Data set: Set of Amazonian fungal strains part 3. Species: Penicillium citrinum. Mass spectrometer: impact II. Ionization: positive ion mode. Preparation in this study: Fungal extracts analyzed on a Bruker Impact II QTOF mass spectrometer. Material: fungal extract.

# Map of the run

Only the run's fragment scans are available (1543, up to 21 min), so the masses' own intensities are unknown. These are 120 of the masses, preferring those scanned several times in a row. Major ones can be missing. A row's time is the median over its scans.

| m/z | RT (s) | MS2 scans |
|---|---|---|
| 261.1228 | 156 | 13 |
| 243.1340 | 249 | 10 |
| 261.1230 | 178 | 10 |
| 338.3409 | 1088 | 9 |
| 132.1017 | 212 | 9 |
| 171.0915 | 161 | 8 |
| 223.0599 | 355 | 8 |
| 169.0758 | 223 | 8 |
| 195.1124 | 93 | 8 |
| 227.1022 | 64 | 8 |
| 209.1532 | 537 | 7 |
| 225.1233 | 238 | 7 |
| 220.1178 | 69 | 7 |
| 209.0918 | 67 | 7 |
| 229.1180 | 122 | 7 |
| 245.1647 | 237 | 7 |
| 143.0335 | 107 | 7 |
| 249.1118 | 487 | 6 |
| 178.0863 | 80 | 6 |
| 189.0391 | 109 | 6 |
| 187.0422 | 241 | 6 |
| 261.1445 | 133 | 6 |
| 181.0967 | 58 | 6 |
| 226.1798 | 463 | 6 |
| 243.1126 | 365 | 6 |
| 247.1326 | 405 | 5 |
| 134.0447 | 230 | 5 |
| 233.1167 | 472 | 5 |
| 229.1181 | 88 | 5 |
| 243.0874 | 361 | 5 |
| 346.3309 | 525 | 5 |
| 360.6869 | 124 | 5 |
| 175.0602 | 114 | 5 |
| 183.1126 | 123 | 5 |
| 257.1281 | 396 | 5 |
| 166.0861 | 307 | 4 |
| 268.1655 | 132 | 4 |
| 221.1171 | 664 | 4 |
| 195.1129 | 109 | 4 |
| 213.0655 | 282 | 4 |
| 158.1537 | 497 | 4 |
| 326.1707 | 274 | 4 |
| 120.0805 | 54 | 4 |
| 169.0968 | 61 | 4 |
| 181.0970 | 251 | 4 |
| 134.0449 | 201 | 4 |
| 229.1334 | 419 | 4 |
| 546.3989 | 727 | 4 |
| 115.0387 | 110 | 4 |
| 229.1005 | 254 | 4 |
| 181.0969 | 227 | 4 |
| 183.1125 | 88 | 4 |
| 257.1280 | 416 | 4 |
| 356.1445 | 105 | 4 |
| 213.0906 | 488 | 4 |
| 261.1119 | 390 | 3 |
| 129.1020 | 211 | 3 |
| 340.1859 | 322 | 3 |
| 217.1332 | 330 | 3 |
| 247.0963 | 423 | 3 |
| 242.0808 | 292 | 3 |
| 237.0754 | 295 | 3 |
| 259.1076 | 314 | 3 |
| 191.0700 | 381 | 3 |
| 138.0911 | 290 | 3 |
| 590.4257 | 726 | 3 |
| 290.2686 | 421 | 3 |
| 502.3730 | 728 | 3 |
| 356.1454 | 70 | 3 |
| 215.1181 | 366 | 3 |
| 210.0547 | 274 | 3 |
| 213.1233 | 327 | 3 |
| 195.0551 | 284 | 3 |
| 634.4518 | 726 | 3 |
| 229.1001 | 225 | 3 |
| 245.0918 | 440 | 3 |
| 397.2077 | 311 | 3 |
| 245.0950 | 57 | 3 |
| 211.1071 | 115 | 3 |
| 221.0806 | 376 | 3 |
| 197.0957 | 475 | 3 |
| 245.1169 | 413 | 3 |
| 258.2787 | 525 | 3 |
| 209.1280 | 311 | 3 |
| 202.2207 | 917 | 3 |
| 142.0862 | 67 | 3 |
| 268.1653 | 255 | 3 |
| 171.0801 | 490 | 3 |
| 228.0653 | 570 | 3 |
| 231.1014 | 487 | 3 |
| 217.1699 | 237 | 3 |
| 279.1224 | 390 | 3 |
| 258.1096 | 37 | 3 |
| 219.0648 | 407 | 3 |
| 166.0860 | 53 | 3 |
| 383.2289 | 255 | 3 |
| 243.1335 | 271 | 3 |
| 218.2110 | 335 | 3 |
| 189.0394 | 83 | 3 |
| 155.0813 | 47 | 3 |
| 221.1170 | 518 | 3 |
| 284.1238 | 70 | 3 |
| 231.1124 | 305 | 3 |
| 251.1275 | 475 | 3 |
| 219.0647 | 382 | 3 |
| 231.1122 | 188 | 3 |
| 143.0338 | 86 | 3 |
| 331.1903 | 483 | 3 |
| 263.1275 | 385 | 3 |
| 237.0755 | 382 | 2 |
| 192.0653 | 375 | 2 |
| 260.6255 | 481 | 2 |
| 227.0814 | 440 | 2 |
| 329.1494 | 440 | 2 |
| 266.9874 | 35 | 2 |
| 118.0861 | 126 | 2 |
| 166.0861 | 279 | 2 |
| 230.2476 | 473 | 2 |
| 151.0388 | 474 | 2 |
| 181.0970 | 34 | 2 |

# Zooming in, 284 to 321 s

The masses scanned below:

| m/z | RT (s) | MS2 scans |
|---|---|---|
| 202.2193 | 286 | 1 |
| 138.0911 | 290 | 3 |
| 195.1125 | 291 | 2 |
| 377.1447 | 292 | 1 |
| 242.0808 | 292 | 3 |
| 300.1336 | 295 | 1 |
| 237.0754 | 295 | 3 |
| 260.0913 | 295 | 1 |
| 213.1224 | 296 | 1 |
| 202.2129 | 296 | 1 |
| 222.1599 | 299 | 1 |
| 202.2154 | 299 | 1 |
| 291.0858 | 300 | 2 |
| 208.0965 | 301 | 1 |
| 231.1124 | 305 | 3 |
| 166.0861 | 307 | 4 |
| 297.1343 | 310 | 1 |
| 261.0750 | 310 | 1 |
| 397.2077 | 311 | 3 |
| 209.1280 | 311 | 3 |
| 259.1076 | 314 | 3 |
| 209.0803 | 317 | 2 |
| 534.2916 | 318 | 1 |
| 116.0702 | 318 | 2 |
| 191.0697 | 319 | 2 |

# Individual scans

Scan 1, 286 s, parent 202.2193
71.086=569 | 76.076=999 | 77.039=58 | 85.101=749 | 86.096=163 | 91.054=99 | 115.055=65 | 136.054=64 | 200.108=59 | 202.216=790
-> No formula scored well. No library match.

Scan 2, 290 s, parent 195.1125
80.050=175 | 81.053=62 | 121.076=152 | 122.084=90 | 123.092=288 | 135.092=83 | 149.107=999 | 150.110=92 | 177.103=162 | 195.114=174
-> Likely formula C10H14N2O2 ([M+H]+, ion C10H15N2O2+). Estimated probability 0.92. Likely class: Diazines.
Peak formulas, by exact mass:
195.114 C10H15N2O2+ (precursor)
177.103 C10H13N2O+ loss of H2O
149.107 C9H13N2+ loss of CH2O2
135.092 C8H11N2+ loss of C2H4O2
123.092 C7H11N2+ loss of C3H4O2
121.076 C7H9N2+ loss of C3H6O2
80.050 C5H6N+
Candidates for C10H14N2O2 [M+H]+, with the chance of each:
10% 4-(5,6-dimethylpyrazin-2-yl)butanoic acid, Cc1ncc(CCCC(=O)O)nc1C
7% Cc1cnc(C)c(CCCC(=O)O)n1 (in silico)
4% Cc1cnc(CCCC(=O)O)c(C)n1 (in silico)
79% not listed

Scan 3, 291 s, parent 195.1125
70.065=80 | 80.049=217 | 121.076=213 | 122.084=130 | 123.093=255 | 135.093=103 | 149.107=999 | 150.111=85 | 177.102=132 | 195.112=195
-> Likely formula C10H14N2O2 ([M+H]+, ion C10H15N2O2+). Estimated probability 0.93. Likely class: Diazines.
Peak formulas, by exact mass:
195.112 C10H15N2O2+ (precursor)
177.102 C10H13N2O+ loss of H2O
149.107 C9H13N2+ loss of CH2O2
135.093 C8H11N2+ loss of C2H4O2
123.093 C7H11N2+ loss of C3H4O2
122.084 C7H10N2+•
121.076 C7H9N2+ loss of C3H6O2
80.049 C5H6N+
70.065 C4H8N+
Candidates for C10H14N2O2 [M+H]+, with the chance of each:
10% 4-(5,6-dimethylpyrazin-2-yl)butanoic acid, Cc1ncc(CCCC(=O)O)nc1C
7% Cc1cnc(C)c(CCCC(=O)O)n1 (in silico)
4% Cc1cnc(CCCC(=O)O)c(C)n1 (in silico)
79% not listed

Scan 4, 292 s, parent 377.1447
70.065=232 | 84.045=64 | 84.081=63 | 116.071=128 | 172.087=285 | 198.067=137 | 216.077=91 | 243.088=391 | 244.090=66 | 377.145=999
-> Tentatively Riboflavin, Cc1cc2nc3c(=O)[nH]c(=O)nc-3n(CC(O)C(O)C(O)CO)c2cc1C (C17H20N4O6, [M+H]+). Estimated probability 0.61. Likely class: Pteridines and derivatives.
Peak formulas, by exact mass:
377.145 C17H21N4O6+ (precursor)
243.088 C12H11N4O2+
216.077 C11H10N3O2+
198.067 C11H8N3O+
172.087 C10H10N3+
116.071 C5H10NO2+
84.081 C5H10N+
84.045 C4H6NO+
70.065 C4H8N+
Candidates for C17H20N4O6 [M+H]+, with the chance of each:
61% Riboflavin, Cc1cc2nc3c(=O)[nH]c(=O)nc-3n(CC(O)C(O)C(O)CO)c2cc1C
12% Cc1cc2nc(-c3nnco3)c(=O)n(CC(O)C(O)C(O)CO)c2cc1C
12% Cc1cc2nc3[nH]c(=O)n(CC(O)C(O)C(O)CO)c(=O)c3nc2cc1C
5% Cc1cccc2c1nc1c(=O)n(C)c(=O)nc-1n2CC(O)C(O)C(O)CO
10% not listed

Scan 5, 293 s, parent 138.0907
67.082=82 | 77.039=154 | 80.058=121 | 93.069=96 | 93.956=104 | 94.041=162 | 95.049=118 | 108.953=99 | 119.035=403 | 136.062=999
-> The ion is C8H12NO+. Much of the strong signal is not assigned to this ion.

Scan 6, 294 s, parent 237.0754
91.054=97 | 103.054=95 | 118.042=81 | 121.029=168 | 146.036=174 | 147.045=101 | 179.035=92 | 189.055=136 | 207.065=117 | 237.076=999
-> C12H13O5+ fits the precursor's mass; [M+H]+ of C12H12O5. Structure not assigned.
Peak formulas, by exact mass:
237.076 C12H13O5+ (precursor)
207.065 C11H11O4+ loss of CH2O
189.055 C11H9O3+ loss of CH4O2
179.035 C9H7O4+ loss of C3H6O
147.045 C9H7O2+ loss of C3H6O3
146.036 C9H6O2+•
121.029 C7H5O2+
118.042 C8H6O+•
103.054 C8H7+
91.054 C7H7+

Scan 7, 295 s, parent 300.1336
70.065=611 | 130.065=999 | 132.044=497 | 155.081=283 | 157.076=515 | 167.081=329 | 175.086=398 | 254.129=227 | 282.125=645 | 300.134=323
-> Level 3: related to the [M+H]+ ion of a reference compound, CC(C)CC1NC(=O)C2CC3(O)c4ccccc4NC3N2C1=O, with -CH4 (-16.0313 Da). Formula C16H17N3O3, [M+H]+. The link is tentative.
Peak formulas, by exact mass:
300.134 C16H18N3O3+ (precursor)
282.125 C16H16N3O2+ loss of H2O
254.129 C15H16N3O+ loss of CH2O2
175.086 C10H11N2O+
167.081 C8H11N2O2+
157.076 C10H9N2+
155.081 C7H11N2O2+
132.044 C8H6NO+
130.065 C9H8N+
70.065 C4H8N+

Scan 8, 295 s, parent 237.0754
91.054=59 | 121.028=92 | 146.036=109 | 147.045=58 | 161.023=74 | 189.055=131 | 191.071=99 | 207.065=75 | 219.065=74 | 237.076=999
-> Likely formula C12H12O5 ([M+H]+, ion C12H13O5+). Estimated probability 0.99.
Peak formulas, by exact mass:
237.076 C12H13O5+ (precursor)
219.065 C12H11O4+ loss of H2O
207.065 C11H11O4+ loss of CH2O
191.071 C11H11O3+ loss of CH2O2
189.055 C11H9O3+ loss of CH4O2
161.023 C9H5O3+ loss of C3H8O2
147.045 C9H7O2+ loss of C3H6O3
146.036 C9H6O2+•
121.028 C7H5O2+
91.054 C7H7+

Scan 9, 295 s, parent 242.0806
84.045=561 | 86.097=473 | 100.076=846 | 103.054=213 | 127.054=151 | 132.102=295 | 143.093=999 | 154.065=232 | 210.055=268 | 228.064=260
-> Likely formula C14H11NO3 ([M+H]+, ion C14H12NO3+).

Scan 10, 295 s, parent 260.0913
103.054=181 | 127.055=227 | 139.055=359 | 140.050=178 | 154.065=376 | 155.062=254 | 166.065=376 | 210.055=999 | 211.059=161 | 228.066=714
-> Likely formula C14H13NO4 ([M+H]+, ion C14H14NO4+). Estimated probability 0.99.
Peak formulas, by exact mass:
228.066 C13H10NO3+ loss of CH4O
210.055 C13H8NO2+
166.065 C12H8N+ loss of C2H6O4
154.065 C11H8N+
140.050 C10H6N+
139.055 C11H7+
127.055 C10H7+
103.054 C8H7+

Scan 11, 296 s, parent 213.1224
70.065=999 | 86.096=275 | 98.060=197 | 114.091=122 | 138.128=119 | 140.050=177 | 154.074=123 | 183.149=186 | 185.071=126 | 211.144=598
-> Likely formula C10H16N2O3 ([M+H]+, ion C10H17N2O3+). Estimated probability 0.77. Likely class: Carboxylic acids and derivatives.
Peak formulas, by exact mass:
154.074 C7H10N2O2+•
138.128 C9H16N+ loss of CHNO3
114.091 C6H12NO+ loss of C4H5NO2
98.060 C5H8NO+
86.096 C5H12N+
70.065 C4H8N+

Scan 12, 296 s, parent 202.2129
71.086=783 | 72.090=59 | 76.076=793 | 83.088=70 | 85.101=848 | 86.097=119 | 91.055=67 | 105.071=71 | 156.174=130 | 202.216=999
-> Low-mass fragments fit 156.174 C10H22N+. No formula scored well. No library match.

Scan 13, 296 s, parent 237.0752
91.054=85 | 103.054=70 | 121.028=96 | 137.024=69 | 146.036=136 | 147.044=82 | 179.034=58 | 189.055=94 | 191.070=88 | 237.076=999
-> Likely formula C12H12O5 ([M+H]+, ion C12H13O5+). Estimated probability 0.99.
Peak formulas, by exact mass:
237.076 C12H13O5+ (precursor)
191.070 C11H11O3+ loss of CH2O2
189.055 C11H9O3+ loss of CH4O2
179.034 C9H7O4+ loss of C3H6O
147.044 C9H7O2+ loss of C3H6O3
146.036 C9H6O2+•
137.024 C7H5O3+
121.028 C7H5O2+
103.054 C8H7+
91.054 C7H7+

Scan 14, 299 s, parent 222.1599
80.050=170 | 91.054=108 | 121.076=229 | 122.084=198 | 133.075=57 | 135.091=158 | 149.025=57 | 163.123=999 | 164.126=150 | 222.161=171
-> Likely formula C12H19N3O ([M+H]+, ion C12H20N3O+). Estimated probability 0.90.
Peak formulas, by exact mass:
222.161 C12H20N3O+ (precursor)
163.123 C10H15N2+ loss of C2H5NO
135.091 C8H11N2+ loss of C4H9NO
122.084 C7H10N2+•
121.076 C7H9N2+
91.054 C7H7+
80.050 C5H6N+

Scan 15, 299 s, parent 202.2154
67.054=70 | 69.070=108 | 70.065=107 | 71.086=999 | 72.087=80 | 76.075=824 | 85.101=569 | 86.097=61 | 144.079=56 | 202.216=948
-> Likely formula C12H27NO ([M+H]+, ion C12H28NO+). Estimated probability 0.85.
Peak formulas, by exact mass:
202.216 C12H28NO+ (precursor)
86.097 C5H12N+
85.101 C6H13+
76.075 C3H10NO+
71.086 C5H11+
70.065 C4H8N+
69.070 C5H9+
67.054 C5H7+

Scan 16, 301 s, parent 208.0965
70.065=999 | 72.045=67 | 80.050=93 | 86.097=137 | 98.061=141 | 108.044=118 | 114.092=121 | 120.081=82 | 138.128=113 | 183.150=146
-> The ion is C11H14NO3+. This scan alone may not settle the call. Estimated probability 0.97.
Peak formulas, by exact mass:
120.081 C8H10N+ loss of C3H4O3
108.044 C6H6NO+
98.061 C5H8NO+
80.050 C5H6N+
72.045 C3H6NO+
70.065 C4H8N+

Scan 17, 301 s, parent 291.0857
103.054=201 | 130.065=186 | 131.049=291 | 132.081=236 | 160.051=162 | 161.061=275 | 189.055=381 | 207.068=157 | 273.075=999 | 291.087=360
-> Precursor loses H2O to 273.075. Low-mass fragments fit 132.081 C9H10N+, 130.065 C9H8N+, 103.054 C8H7+. No formula scored well. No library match.

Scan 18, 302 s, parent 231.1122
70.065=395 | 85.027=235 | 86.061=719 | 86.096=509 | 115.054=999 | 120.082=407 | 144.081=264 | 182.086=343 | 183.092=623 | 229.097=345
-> Likely formula C13H14N2O2 ([M+H]+, ion C13H15N2O2+). Estimated probability 0.83.
Peak formulas, by exact mass:
183.092 C12H11N2+ loss of CH4O2
144.081 C10H10N+ loss of C3H5NO2
120.082 C8H10N+
115.054 C9H7+
86.061 C4H8NO+
85.027 C4H5O2+
70.065 C4H8N+

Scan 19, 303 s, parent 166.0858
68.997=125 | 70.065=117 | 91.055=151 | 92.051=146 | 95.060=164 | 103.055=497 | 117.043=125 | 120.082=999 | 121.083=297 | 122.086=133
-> The ion is C9H12NO2+. This scan alone may not settle the call.

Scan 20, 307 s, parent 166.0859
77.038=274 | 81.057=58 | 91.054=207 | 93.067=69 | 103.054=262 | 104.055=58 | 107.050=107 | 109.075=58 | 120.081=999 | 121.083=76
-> The ion is C9H12NO2+. Estimated probability 1.00.
Peak formulas, by exact mass:
120.081 C8H10N+ loss of CH2O2
107.050 C7H7O+ loss of C2H5NO
103.054 C8H7+ loss of CH5NO2
91.054 C7H7+ loss of C2H5NO2
77.038 C6H5+ loss of C3H7NO2

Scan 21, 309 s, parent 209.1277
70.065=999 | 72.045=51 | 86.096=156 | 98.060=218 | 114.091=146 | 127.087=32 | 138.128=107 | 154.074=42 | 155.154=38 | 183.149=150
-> The ion is C11H17N2O2+. Estimated probability 0.99. Likely class: Carboxylic acids and derivatives.
Peak formulas, by exact mass:
138.128 C9H16N+ loss of C2HNO2
114.091 C6H12NO+ loss of C5H5NO
98.060 C5H8NO+
86.096 C5H12N+
72.045 C3H6NO+
70.065 C4H8N+

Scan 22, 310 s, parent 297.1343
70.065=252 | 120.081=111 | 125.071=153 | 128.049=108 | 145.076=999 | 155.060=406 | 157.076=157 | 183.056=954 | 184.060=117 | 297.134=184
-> [M+H]+ of C16H16N4O2; a weak lead is O=C1NC(Cc2ncnc3ccccc23)C(=O)N2CCCC12 or something close to it. Estimated probability 0.61. Likely class: Carboxylic acids and derivatives.
Peak formulas, by exact mass:
297.134 C16H17N4O2+ (precursor)
183.056 C11H7N2O+
157.076 C10H9N2+
155.060 C10H7N2+
145.076 C9H9N2+
128.049 C9H6N+
125.071 C6H9N2O+
120.081 C8H10N+
70.065 C4H8N+

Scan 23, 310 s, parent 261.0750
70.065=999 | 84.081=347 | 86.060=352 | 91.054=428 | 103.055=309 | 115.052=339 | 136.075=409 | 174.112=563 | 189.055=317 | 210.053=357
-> Low-mass fragments fit 103.055 C8H7+, 91.054 C7H7+, 86.060 C4H8NO+, 84.081 C5H10N+, 70.065 C4H8N+. No formula scored well. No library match.

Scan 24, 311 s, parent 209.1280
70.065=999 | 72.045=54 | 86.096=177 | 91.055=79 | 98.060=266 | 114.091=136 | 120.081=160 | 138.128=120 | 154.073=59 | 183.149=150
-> The ion is C11H17N2O2+. Estimated probability 0.99. Likely class: Carboxylic acids and derivatives.
Peak formulas, by exact mass:
138.128 C9H16N+ loss of C2HNO2
120.081 C8H10N+ loss of C3H7NO2
114.091 C6H12NO+ loss of C5H5NO
98.060 C5H8NO+
91.055 C7H7+
86.096 C5H12N+
72.045 C3H6NO+
70.065 C4H8N+

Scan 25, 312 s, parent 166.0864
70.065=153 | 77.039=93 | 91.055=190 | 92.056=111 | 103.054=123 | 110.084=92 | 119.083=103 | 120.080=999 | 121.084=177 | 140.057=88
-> The ion is C9H12NO2+. May be an in-source fragment. Estimated probability 1.00.
Peak formulas, by exact mass:
120.080 C8H10N+ loss of CH2O2
103.054 C8H7+ loss of CH5NO2
91.055 C7H7+ loss of C2H5NO2
77.039 C6H5+ loss of C3H7NO2
70.065 C4H8N+ loss of C5H4O2

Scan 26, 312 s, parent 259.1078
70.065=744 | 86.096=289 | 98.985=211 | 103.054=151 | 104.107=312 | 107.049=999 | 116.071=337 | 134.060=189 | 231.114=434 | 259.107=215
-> Likely formula C14H14N2O3 ([M+H]+, ion C14H15N2O3+). Estimated probability 0.97. Likely class: Carboxylic acids and derivatives.
Peak formulas, by exact mass:
259.107 C14H15N2O3+ (precursor)
231.114 C13H15N2O2+ loss of CO
134.060 C8H8NO+
116.071 C5H10NO2+
107.049 C7H7O+
103.054 C8H7+
70.065 C4H8N+
Candidates for C14H14N2O3 [M+H]+, with the chance of each:
19% O=C1NC(=Cc2ccc(O)cc2)C(=O)N2CCCC12 (in silico)
81% not listed

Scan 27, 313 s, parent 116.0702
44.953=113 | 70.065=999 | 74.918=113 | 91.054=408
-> The ion is C5H10NO2+. Estimated probability 1.00. Likely class: Carboxylic acids and derivatives. May be an in-source fragment.
Peak formulas, by exact mass:
70.065 C4H8N+ loss of CH2O2

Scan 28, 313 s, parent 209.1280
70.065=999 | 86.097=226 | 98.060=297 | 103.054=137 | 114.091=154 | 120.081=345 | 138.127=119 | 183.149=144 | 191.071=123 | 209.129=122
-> The ion is C11H17N2O2+. Estimated probability 0.91.
Peak formulas, by exact mass:
209.129 C11H17N2O2+ (precursor)
138.127 C9H16N+ loss of C2HNO2
120.081 C8H10N+ loss of C3H7NO2
114.091 C6H12NO+ loss of C5H5NO
103.054 C8H7+
98.060 C5H8NO+
86.097 C5H12N+
70.065 C4H8N+

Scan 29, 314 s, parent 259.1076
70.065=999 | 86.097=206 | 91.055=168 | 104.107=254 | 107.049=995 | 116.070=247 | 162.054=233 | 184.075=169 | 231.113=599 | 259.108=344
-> Likely formula C14H14N2O3 ([M+H]+, ion C14H15N2O3+). Estimated probability 0.97.
Peak formulas, by exact mass:
259.108 C14H15N2O3+ (precursor)
231.113 C13H15N2O2+ loss of CO
184.075 C12H10NO+ loss of C2H5NO2
162.054 C9H8NO2+ loss of C5H7NO
116.070 C5H10NO2+
107.049 C7H7O+
91.055 C7H7+
70.065 C4H8N+
Candidates for C14H14N2O3 [M+H]+, with the chance of each:
19% O=C1NC(=Cc2ccc(O)cc2)C(=O)N2CCCC12 (in silico)
81% not listed

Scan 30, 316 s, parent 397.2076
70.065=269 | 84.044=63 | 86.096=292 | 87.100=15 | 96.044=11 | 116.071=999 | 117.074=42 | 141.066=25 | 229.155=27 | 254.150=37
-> Likely formula C18H28N4O6 ([M+H]+, ion C18H29N4O6+). Estimated probability 0.87. Likely class: Polypeptides.
Peak formulas, by exact mass:
116.071 C5H10NO2+
86.096 C5H12N+
84.044 C4H6NO+
70.065 C4H8N+
Candidates for C18H28N4O6 [M+H]+, with the chance of each:
14% CC(C)CC(NC(=O)CNC(=O)C1CCC(=O)N1)C(=O)N1CCCC1C(=O)O (in silico)
6% CCC(C)C(NC(=O)CNC(=O)C1CCC(=O)N1)C(=O)N1CCCC1C(=O)O (in silico)
80% not listed

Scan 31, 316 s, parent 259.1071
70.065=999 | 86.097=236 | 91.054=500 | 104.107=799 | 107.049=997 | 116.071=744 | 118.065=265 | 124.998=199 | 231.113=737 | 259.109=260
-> Likely formula C14H14N2O3 ([M+H]+, ion C14H15N2O3+). Estimated probability 0.83.
Peak formulas, by exact mass:
259.109 C14H15N2O3+ (precursor)
231.113 C13H15N2O2+ loss of CO
124.998 C4HN2O3+
118.065 C8H8N+
116.071 C5H10NO2+
107.049 C7H7O+
91.054 C7H7+
70.065 C4H8N+

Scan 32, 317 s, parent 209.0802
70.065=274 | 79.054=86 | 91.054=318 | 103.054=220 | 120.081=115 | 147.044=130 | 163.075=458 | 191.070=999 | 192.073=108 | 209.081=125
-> Precursor loses H2O to 191.070, CH2O2 to 163.075. Low-mass fragments fit 103.054 C8H7+, 91.054 C7H7+, 79.054 C6H7+, 70.065 C4H8N+. No formula scored well. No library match.

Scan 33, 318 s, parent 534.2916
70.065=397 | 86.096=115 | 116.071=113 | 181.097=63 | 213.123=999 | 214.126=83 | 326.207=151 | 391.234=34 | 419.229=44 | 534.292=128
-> Likely formula C26H39N5O7 ([M+H]+, ion C26H40N5O7+). Estimated probability 0.97.
Peak formulas, by exact mass:
534.292 C26H40N5O7+ (precursor)
419.229 C21H31N4O5+
326.207 C16H28N3O4+
213.123 C10H17N2O3+
181.097 C9H13N2O2+
116.071 C5H10NO2+
86.096 C5H12N+
70.065 C4H8N+

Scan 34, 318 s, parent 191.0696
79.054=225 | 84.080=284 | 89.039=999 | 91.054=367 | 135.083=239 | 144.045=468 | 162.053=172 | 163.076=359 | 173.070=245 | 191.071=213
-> Precursor loses CO to 163.076. Low-mass fragments fit 91.054 C7H7+, 89.039 C7H5+, 84.080 C5H10N+, 79.054 C6H7+. No formula scored well. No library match.

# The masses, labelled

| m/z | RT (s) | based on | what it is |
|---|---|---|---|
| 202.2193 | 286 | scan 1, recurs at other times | no label (perhaps background, or a peak's tail) |
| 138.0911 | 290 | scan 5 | probably C8H12NO+ (the spectrum may be mixed) |
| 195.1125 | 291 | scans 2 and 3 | probably C10H14N2O2 [M+H]+ |
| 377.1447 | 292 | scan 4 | tentatively Riboflavin, C17H20N4O6 [M+H]+ |
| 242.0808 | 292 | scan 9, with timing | probably [M+H-H2O]+ of the molecule that gives 260.0913 (C14H13NO4) |
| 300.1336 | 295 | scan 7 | probably C16H17N3O3 [M+H]+ |
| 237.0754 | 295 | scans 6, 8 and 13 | probably C12H12O5 [M+H]+ |
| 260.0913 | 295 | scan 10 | probably C14H13NO4 [M+H]+ |
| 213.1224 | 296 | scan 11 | probably C10H16N2O3 [M+H]+ |
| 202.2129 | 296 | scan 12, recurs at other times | no label (perhaps background, or a peak's tail) |
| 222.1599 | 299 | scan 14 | probably C12H19N3O [M+H]+ |
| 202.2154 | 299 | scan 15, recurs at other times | probably C12H27NO [M+H]+ (perhaps background, or a peak's tail) |
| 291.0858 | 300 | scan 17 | no label |
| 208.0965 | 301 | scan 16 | probably C11H14NO3+ |
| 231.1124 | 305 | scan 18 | probably C13H14N2O2 [M+H]+ |
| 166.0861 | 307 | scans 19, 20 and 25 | probably C9H12NO2+ |
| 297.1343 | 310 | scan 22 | tentatively O=C1NC(Cc2ncnc3ccccc23)C(=O)N2CCCC12 or an isomer, C16H16N4O2 [M+H]+ |
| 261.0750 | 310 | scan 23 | no label |
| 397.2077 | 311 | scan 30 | probably C18H28N4O6 [M+H]+ |
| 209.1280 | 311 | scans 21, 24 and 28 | C11H17N2O2+ |
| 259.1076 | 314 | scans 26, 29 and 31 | probably C14H14N2O3 [M+H]+ |
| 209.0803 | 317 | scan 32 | no label |
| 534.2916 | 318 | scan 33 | probably C26H39N5O7 [M+H]+ |
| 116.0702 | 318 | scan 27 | C5H10NO2+ |
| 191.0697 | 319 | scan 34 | no label |

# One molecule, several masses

- At 295 s, 2 masses probably come from one molecule, C14H13NO4: 260.0913 [M+H]+ and 242.0808 [M+H-H2O]+.